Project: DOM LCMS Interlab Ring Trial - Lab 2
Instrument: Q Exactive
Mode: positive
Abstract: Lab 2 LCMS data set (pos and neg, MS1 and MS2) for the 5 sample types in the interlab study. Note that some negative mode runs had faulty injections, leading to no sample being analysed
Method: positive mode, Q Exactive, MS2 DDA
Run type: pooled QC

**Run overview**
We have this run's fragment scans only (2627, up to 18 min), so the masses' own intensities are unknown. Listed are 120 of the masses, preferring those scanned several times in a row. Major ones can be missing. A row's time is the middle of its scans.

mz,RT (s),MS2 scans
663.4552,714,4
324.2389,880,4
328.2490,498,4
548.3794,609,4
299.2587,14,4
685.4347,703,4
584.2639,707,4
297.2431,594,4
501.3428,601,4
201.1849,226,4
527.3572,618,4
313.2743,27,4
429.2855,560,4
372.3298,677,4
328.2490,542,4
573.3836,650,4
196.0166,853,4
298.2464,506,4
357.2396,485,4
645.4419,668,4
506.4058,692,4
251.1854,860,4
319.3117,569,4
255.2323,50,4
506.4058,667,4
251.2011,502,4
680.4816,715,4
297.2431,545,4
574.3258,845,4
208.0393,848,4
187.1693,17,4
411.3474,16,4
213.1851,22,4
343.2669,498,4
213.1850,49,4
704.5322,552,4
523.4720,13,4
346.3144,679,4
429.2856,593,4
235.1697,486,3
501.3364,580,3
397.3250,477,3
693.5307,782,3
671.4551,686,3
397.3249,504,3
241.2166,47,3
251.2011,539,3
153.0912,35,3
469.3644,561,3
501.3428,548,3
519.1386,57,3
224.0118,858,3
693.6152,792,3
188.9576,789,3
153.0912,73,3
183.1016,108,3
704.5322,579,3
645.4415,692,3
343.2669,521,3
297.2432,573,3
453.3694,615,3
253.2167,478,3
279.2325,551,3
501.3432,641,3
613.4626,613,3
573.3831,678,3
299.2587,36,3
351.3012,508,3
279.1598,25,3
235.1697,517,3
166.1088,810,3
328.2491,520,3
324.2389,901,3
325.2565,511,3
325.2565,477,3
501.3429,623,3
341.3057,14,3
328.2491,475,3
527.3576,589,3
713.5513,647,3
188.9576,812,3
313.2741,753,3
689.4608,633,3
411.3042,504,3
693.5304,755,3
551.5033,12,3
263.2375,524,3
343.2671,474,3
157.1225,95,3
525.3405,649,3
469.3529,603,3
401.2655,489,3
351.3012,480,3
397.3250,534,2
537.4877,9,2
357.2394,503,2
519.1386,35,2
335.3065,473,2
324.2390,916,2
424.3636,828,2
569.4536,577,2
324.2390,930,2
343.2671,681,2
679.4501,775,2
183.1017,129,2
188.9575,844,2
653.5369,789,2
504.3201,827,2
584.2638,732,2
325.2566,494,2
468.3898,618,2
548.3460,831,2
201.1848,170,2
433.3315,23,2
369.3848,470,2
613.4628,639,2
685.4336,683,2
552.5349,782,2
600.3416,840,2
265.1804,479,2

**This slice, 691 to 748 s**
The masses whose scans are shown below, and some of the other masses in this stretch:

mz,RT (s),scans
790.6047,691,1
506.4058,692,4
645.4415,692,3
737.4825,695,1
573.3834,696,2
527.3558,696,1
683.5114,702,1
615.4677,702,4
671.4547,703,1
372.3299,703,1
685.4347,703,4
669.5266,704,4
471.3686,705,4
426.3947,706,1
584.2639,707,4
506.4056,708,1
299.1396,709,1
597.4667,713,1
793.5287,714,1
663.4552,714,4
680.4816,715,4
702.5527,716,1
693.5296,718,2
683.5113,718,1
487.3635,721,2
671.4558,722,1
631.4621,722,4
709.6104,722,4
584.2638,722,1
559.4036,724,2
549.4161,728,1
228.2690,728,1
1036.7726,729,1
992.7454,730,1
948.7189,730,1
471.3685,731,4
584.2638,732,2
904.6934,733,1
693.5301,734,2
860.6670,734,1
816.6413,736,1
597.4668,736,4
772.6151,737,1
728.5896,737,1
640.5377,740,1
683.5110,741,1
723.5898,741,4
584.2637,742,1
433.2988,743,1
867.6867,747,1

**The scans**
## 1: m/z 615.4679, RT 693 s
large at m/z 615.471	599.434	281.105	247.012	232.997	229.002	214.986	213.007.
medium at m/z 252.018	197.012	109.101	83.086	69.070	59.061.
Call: Small ions: 109.101 C8H13+, 83.086 C6H11+, 69.070 C5H9+, 59.061 C2H7N2+.

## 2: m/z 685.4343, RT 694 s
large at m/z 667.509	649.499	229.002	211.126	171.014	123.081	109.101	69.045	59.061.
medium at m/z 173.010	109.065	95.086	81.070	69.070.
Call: Best ion formula, uncertain: C42H63NaO4P+. Another ion of the same compound would help confirm this.

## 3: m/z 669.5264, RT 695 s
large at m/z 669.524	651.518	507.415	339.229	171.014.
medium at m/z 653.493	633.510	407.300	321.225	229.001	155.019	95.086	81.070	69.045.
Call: Small ions: 95.086 C7H11+, 81.070 C6H9+, 69.045 C3H5N2+.

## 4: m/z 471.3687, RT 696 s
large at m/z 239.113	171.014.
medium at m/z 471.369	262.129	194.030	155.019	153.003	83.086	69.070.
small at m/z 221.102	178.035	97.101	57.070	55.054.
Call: Best ion formula, uncertain: C27H51O6+. Another ion of the same compound would help confirm this. Some main peaks are unassigned, so the spectrum may be mixed.

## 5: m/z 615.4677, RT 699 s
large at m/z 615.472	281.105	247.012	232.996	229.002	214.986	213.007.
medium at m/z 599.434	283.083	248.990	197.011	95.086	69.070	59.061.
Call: Small ions: 95.086 C7H11+, 69.070 C5H9+, 59.061 C2H7N2+.

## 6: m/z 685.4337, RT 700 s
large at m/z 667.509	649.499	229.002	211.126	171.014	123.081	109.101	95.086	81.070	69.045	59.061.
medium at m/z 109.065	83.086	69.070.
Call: Small ions: 109.101 C8H13+, 95.086 C7H11+, 81.070 C6H9+, 69.045 C3H5N2+, 59.061 C2H7N2+.

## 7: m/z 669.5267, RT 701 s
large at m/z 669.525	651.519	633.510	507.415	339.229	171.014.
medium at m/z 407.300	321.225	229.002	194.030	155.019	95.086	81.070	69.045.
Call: Small ions: 95.086 C7H11+, 81.070 C6H9+, 69.045 C3H5N2+.

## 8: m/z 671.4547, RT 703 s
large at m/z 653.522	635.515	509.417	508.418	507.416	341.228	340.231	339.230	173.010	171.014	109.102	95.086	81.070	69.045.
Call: Small ions: 109.102 C8H13+, 95.086 C7H11+, 81.070 C6H9+, 69.045 C3H5N2+.

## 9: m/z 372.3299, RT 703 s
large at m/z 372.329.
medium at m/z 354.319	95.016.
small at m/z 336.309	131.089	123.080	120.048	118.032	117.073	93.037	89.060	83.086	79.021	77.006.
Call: Losses from the precursor: H2O to 354.319, 2 H2O to 336.309. Small ions: 89.060 C4H9O2+, 83.086 C6H11+.

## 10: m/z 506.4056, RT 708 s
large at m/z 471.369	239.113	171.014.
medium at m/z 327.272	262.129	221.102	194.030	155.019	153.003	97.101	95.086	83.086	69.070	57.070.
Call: Losses from the precursor: H2O + NH3 to 471.369. Small ions: 97.101 C7H13+, 95.086 C7H11+, 83.086 C6H11+, 69.070 C5H9+, 57.070 C4H9+.

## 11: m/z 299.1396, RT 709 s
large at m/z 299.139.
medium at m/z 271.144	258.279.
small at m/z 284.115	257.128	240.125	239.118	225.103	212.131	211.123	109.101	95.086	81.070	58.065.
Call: Losses from the precursor: CO to 271.144, C2H2O to 257.128, C2H4O2 to 239.118. Small ions: 109.101 C8H13+, 95.086 C7H11+, 81.070 C6H9+, 58.065 C3H8N+.

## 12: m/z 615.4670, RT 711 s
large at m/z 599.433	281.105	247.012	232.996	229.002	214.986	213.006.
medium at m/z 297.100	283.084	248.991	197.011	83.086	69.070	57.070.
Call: Small ions: 83.086 C6H11+, 69.070 C5H9+, 57.070 C4H9+.

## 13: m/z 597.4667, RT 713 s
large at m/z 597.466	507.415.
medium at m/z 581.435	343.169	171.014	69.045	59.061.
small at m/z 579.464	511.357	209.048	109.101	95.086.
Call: Small ions: 69.045 C3H5N2+, 59.061 C2H7N2+. Formula candidates: C34H65N2O4S+ 0.21.

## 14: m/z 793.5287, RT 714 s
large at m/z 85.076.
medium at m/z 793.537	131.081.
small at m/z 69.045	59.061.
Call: Small ions: 131.081 C5H11N2O2+, 85.076 C4H9N2+.

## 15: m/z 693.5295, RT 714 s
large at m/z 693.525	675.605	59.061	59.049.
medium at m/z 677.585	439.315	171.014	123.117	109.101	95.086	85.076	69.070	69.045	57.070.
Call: Small ions: 95.086 C7H11+, 85.076 C4H9N2+, 69.045 C3H5N2+, 59.061 C2H7N2+, 59.049 C3H7O+.

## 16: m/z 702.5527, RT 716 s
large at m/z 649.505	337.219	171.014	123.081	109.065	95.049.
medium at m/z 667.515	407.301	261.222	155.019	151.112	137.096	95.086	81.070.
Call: Losses from the precursor: H2O + NH3 to 667.515. Small ions: 151.112 C10H15O+, 137.096 C9H13O+, 109.065 C7H9O+, 95.086 C7H11+, 95.049 C6H7O+.

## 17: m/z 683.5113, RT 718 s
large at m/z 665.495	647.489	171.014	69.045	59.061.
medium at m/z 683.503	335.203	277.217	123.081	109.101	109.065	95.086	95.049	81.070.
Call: Small ions: 109.065 C7H9O+, 95.086 C7H11+, 95.049 C6H7O+, 69.045 C3H5N2+, 59.061 C2H7N2+.

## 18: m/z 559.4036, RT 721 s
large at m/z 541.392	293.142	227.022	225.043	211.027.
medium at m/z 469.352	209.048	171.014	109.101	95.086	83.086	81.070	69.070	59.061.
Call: Small ions: 109.101 C8H13+, 95.086 C7H11+, 81.070 C6H9+, 69.070 C5H9+, 59.061 C2H7N2+.

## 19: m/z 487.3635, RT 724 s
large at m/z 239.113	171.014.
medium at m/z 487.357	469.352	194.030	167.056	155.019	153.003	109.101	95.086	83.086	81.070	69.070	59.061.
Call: Small ions: 109.101 C8H13+, 95.086 C7H11+, 81.070 C6H9+, 69.070 C5H9+, 59.061 C2H7N2+.

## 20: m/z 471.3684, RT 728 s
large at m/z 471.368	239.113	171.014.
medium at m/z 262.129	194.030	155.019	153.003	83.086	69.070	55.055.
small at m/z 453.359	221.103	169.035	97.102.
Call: Small ions: 83.086 C6H11+, 69.070 C5H9+, 55.055 C4H7+.

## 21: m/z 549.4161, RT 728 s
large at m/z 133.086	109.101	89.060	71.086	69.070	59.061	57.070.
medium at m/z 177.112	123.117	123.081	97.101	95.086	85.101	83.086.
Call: Small ions: 133.086 C6H13O3+, 89.060 C4H9O2+, 71.086 C5H11+, 59.061 C2H7N2+, 57.070 C4H9+. Often a marker: 133.086 (polyethylene glycol unit), 89.060 (polyethylene glycol unit); isomers are possible.

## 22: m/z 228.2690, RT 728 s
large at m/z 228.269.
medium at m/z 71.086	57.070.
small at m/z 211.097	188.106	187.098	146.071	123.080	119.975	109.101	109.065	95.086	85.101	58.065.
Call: Composition C15H34N+; not identified further.

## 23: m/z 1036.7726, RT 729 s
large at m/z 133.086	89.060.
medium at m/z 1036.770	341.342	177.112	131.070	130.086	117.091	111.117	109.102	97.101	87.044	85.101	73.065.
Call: C52H110NO18+; most likely C52H106O18 as [M+NH4]+. No structure assigned.
Ranked candidates for C52H106O18 [M+NH4]+: 0.48 CCCCCCCCCCCCCCCCCCOCCOCCOCCOCCOCCOCCOCCOCCOCCOCCOCCOCCOCCOCCOCCOCCOCCO | 0.52 other

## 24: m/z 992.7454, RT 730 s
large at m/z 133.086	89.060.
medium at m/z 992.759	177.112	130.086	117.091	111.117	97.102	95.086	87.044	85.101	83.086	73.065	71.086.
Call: Tentatively CCCCCCCCCCCCCCCCCCOCCOCCOCCOCCOCCOCCOCCOCCOCCOCCOCCOCCOCCOCCOCCOCCO or a related isomer (C50H102O17, [M+NH4]+).

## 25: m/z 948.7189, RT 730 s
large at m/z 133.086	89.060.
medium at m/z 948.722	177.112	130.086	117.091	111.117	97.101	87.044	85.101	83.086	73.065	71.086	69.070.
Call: C48H102NO16+; most likely C48H98O16 as [M+NH4]+. No structure assigned.
Ranked candidates for C48H98O16 [M+NH4]+: 0.48 CCCCCCCCCCCCCCCCCCOCCOCCOCCOCCOCCOCCOCCOCCOCCOCCOCCOCCOCCOCCOCCO | 0.52 other

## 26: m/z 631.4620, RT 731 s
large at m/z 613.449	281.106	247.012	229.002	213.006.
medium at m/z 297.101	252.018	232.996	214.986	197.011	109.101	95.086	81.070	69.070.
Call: Small ions: 109.101 C8H13+, 95.086 C7H11+, 81.070 C6H9+, 69.070 C5H9+.

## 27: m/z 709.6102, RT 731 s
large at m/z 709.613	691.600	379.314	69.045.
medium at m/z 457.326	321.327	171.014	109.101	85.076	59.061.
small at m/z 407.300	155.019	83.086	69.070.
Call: Losses from the precursor: H2O to 691.600. Small ions: 109.101 C8H13+, 85.076 C4H9N2+, 69.045 C3H5N2+, 59.061 C2H7N2+.

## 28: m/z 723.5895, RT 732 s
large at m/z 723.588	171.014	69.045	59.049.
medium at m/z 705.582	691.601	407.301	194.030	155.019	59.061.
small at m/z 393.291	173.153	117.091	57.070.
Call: Small ions: 117.091 C6H13O2+, 69.045 C3H5N2+, 59.061 C2H7N2+, 59.049 C3H7O+, 57.070 C4H9+.

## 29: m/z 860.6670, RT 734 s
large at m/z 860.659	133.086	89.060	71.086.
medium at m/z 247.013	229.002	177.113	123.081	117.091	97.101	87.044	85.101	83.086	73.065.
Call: C44H94NO14+; most likely C44H90O14 as [M+NH4]+. No structure assigned.
Ranked candidates for C44H90O14 [M+NH4]+: 0.51 CCCCCCCCCCCCCCCCCCOCCOCCOCCOCCOCCOCCOCCOCCOCCOCCOCCOCCOCCO | 0.49 other

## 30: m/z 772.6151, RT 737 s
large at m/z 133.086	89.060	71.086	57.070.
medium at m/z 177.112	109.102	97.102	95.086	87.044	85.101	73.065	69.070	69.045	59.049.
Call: Tentatively CCCCCCCCCCCCCCCCCCOCCOCCOCCOCCOCCOCCOCCOCCOCCOCCOCCO or a related isomer (C40H82O12, [M+NH4]+).

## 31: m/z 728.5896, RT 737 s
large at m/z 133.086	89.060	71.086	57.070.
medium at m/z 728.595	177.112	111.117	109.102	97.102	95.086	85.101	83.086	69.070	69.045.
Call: Tentatively CCCCCCCCCCCCCCCCCCOCCOCCOCCOCCOCCOCCOCCOCCOCCOCCO or a related isomer (C38H78O11, [M+NH4]+).

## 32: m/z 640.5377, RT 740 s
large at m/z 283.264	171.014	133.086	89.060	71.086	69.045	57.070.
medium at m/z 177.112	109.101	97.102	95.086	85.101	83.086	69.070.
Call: Best ion formula, uncertain: C34H74NO9+. The call may need more than this one scan.
Ranked candidates for C34H70O9 [M+NH4]+: 0.20 CCCCCCCCCCCCCCCCCCOCCOCCOCCOCCOCCOCCOCCOCCO | 0.80 other

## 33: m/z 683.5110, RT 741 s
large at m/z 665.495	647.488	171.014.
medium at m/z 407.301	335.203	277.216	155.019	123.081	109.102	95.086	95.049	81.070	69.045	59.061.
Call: Small ions: 109.102 C8H13+, 95.086 C7H11+, 95.049 C6H7O+, 81.070 C6H9+, 59.061 C2H7N2+.

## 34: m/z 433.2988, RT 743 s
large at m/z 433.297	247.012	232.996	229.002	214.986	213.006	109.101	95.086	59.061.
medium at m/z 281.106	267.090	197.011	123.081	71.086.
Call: Small ions: 109.101 C8H13+, 95.086 C7H11+, 71.086 C5H11+, 59.061 C2H7N2+.

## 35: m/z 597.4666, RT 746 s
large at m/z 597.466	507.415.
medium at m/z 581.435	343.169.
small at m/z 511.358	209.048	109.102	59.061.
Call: Formula candidates: C34H65N2O4S+ 0.43.

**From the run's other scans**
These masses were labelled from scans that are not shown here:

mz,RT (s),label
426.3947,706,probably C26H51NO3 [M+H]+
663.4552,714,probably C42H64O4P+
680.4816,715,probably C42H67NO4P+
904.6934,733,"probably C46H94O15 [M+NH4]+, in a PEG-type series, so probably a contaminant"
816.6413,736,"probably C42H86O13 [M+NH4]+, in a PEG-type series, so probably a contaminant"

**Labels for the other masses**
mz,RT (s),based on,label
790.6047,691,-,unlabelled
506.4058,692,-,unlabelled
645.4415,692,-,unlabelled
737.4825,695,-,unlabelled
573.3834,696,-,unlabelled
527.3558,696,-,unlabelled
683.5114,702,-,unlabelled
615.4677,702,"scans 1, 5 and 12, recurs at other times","unlabelled (perhaps background, or a peak's tail)"
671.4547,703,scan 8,unlabelled
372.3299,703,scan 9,unlabelled
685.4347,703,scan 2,tentatively C42H63NaO4P+
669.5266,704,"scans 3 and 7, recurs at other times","unlabelled (perhaps background, or a peak's tail)"
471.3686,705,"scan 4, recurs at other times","tentatively C27H51O6+ (the spectrum may be mixed) (perhaps background, or a peak's tail)"
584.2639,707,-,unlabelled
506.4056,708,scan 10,unlabelled
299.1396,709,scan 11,unlabelled
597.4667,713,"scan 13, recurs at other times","unlabelled (perhaps background, or a peak's tail)"
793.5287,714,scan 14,unlabelled
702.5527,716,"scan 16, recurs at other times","unlabelled (perhaps background, or a peak's tail)"
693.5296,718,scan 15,unlabelled
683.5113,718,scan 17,unlabelled
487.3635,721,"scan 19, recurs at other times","unlabelled (perhaps background, or a peak's tail)"
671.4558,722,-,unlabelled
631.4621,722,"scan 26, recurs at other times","unlabelled (perhaps background, or a peak's tail)"
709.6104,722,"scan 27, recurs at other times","unlabelled (perhaps background, or a peak's tail)"
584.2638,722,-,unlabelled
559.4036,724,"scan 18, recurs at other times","unlabelled (perhaps background, or a peak's tail)"
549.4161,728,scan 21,unlabelled
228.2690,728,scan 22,probably C15H34N+
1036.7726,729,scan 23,"probably C52H106O18 [M+NH4]+, in a PEG-type series, so probably a contaminant"
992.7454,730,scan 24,"tentatively CCCCCCCCCCCCCCCCCCOCCOCCOCCOCCOCCOCCOCCOCCOCCOCCOCCOCCOCCOCCOCCOCCO or an isomer, C50H102O17 [M+NH4]+, usually a lab contaminant"
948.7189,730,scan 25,"probably C48H98O16 [M+NH4]+, in a PEG-type series, so probably a contaminant"
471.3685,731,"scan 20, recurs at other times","unlabelled (perhaps background, or a peak's tail)"
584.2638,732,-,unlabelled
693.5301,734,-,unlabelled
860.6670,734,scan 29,"probably C44H90O14 [M+NH4]+, in a PEG-type series, so probably a contaminant"
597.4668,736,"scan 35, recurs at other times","unlabelled (perhaps background, or a peak's tail)"
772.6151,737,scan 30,"tentatively CCCCCCCCCCCCCCCCCCOCCOCCOCCOCCOCCOCCOCCOCCOCCOCCOCCO or an isomer, C40H82O12 [M+NH4]+, usually a lab contaminant"
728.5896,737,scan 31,"tentatively CCCCCCCCCCCCCCCCCCOCCOCCOCCOCCOCCOCCOCCOCCOCCOCCO or an isomer, C38H78O11 [M+NH4]+, usually a lab contaminant"
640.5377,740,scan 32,tentatively C34H74NO9+
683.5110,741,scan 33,unlabelled
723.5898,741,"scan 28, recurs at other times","unlabelled (perhaps background, or a peak's tail)"
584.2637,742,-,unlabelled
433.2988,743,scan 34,unlabelled
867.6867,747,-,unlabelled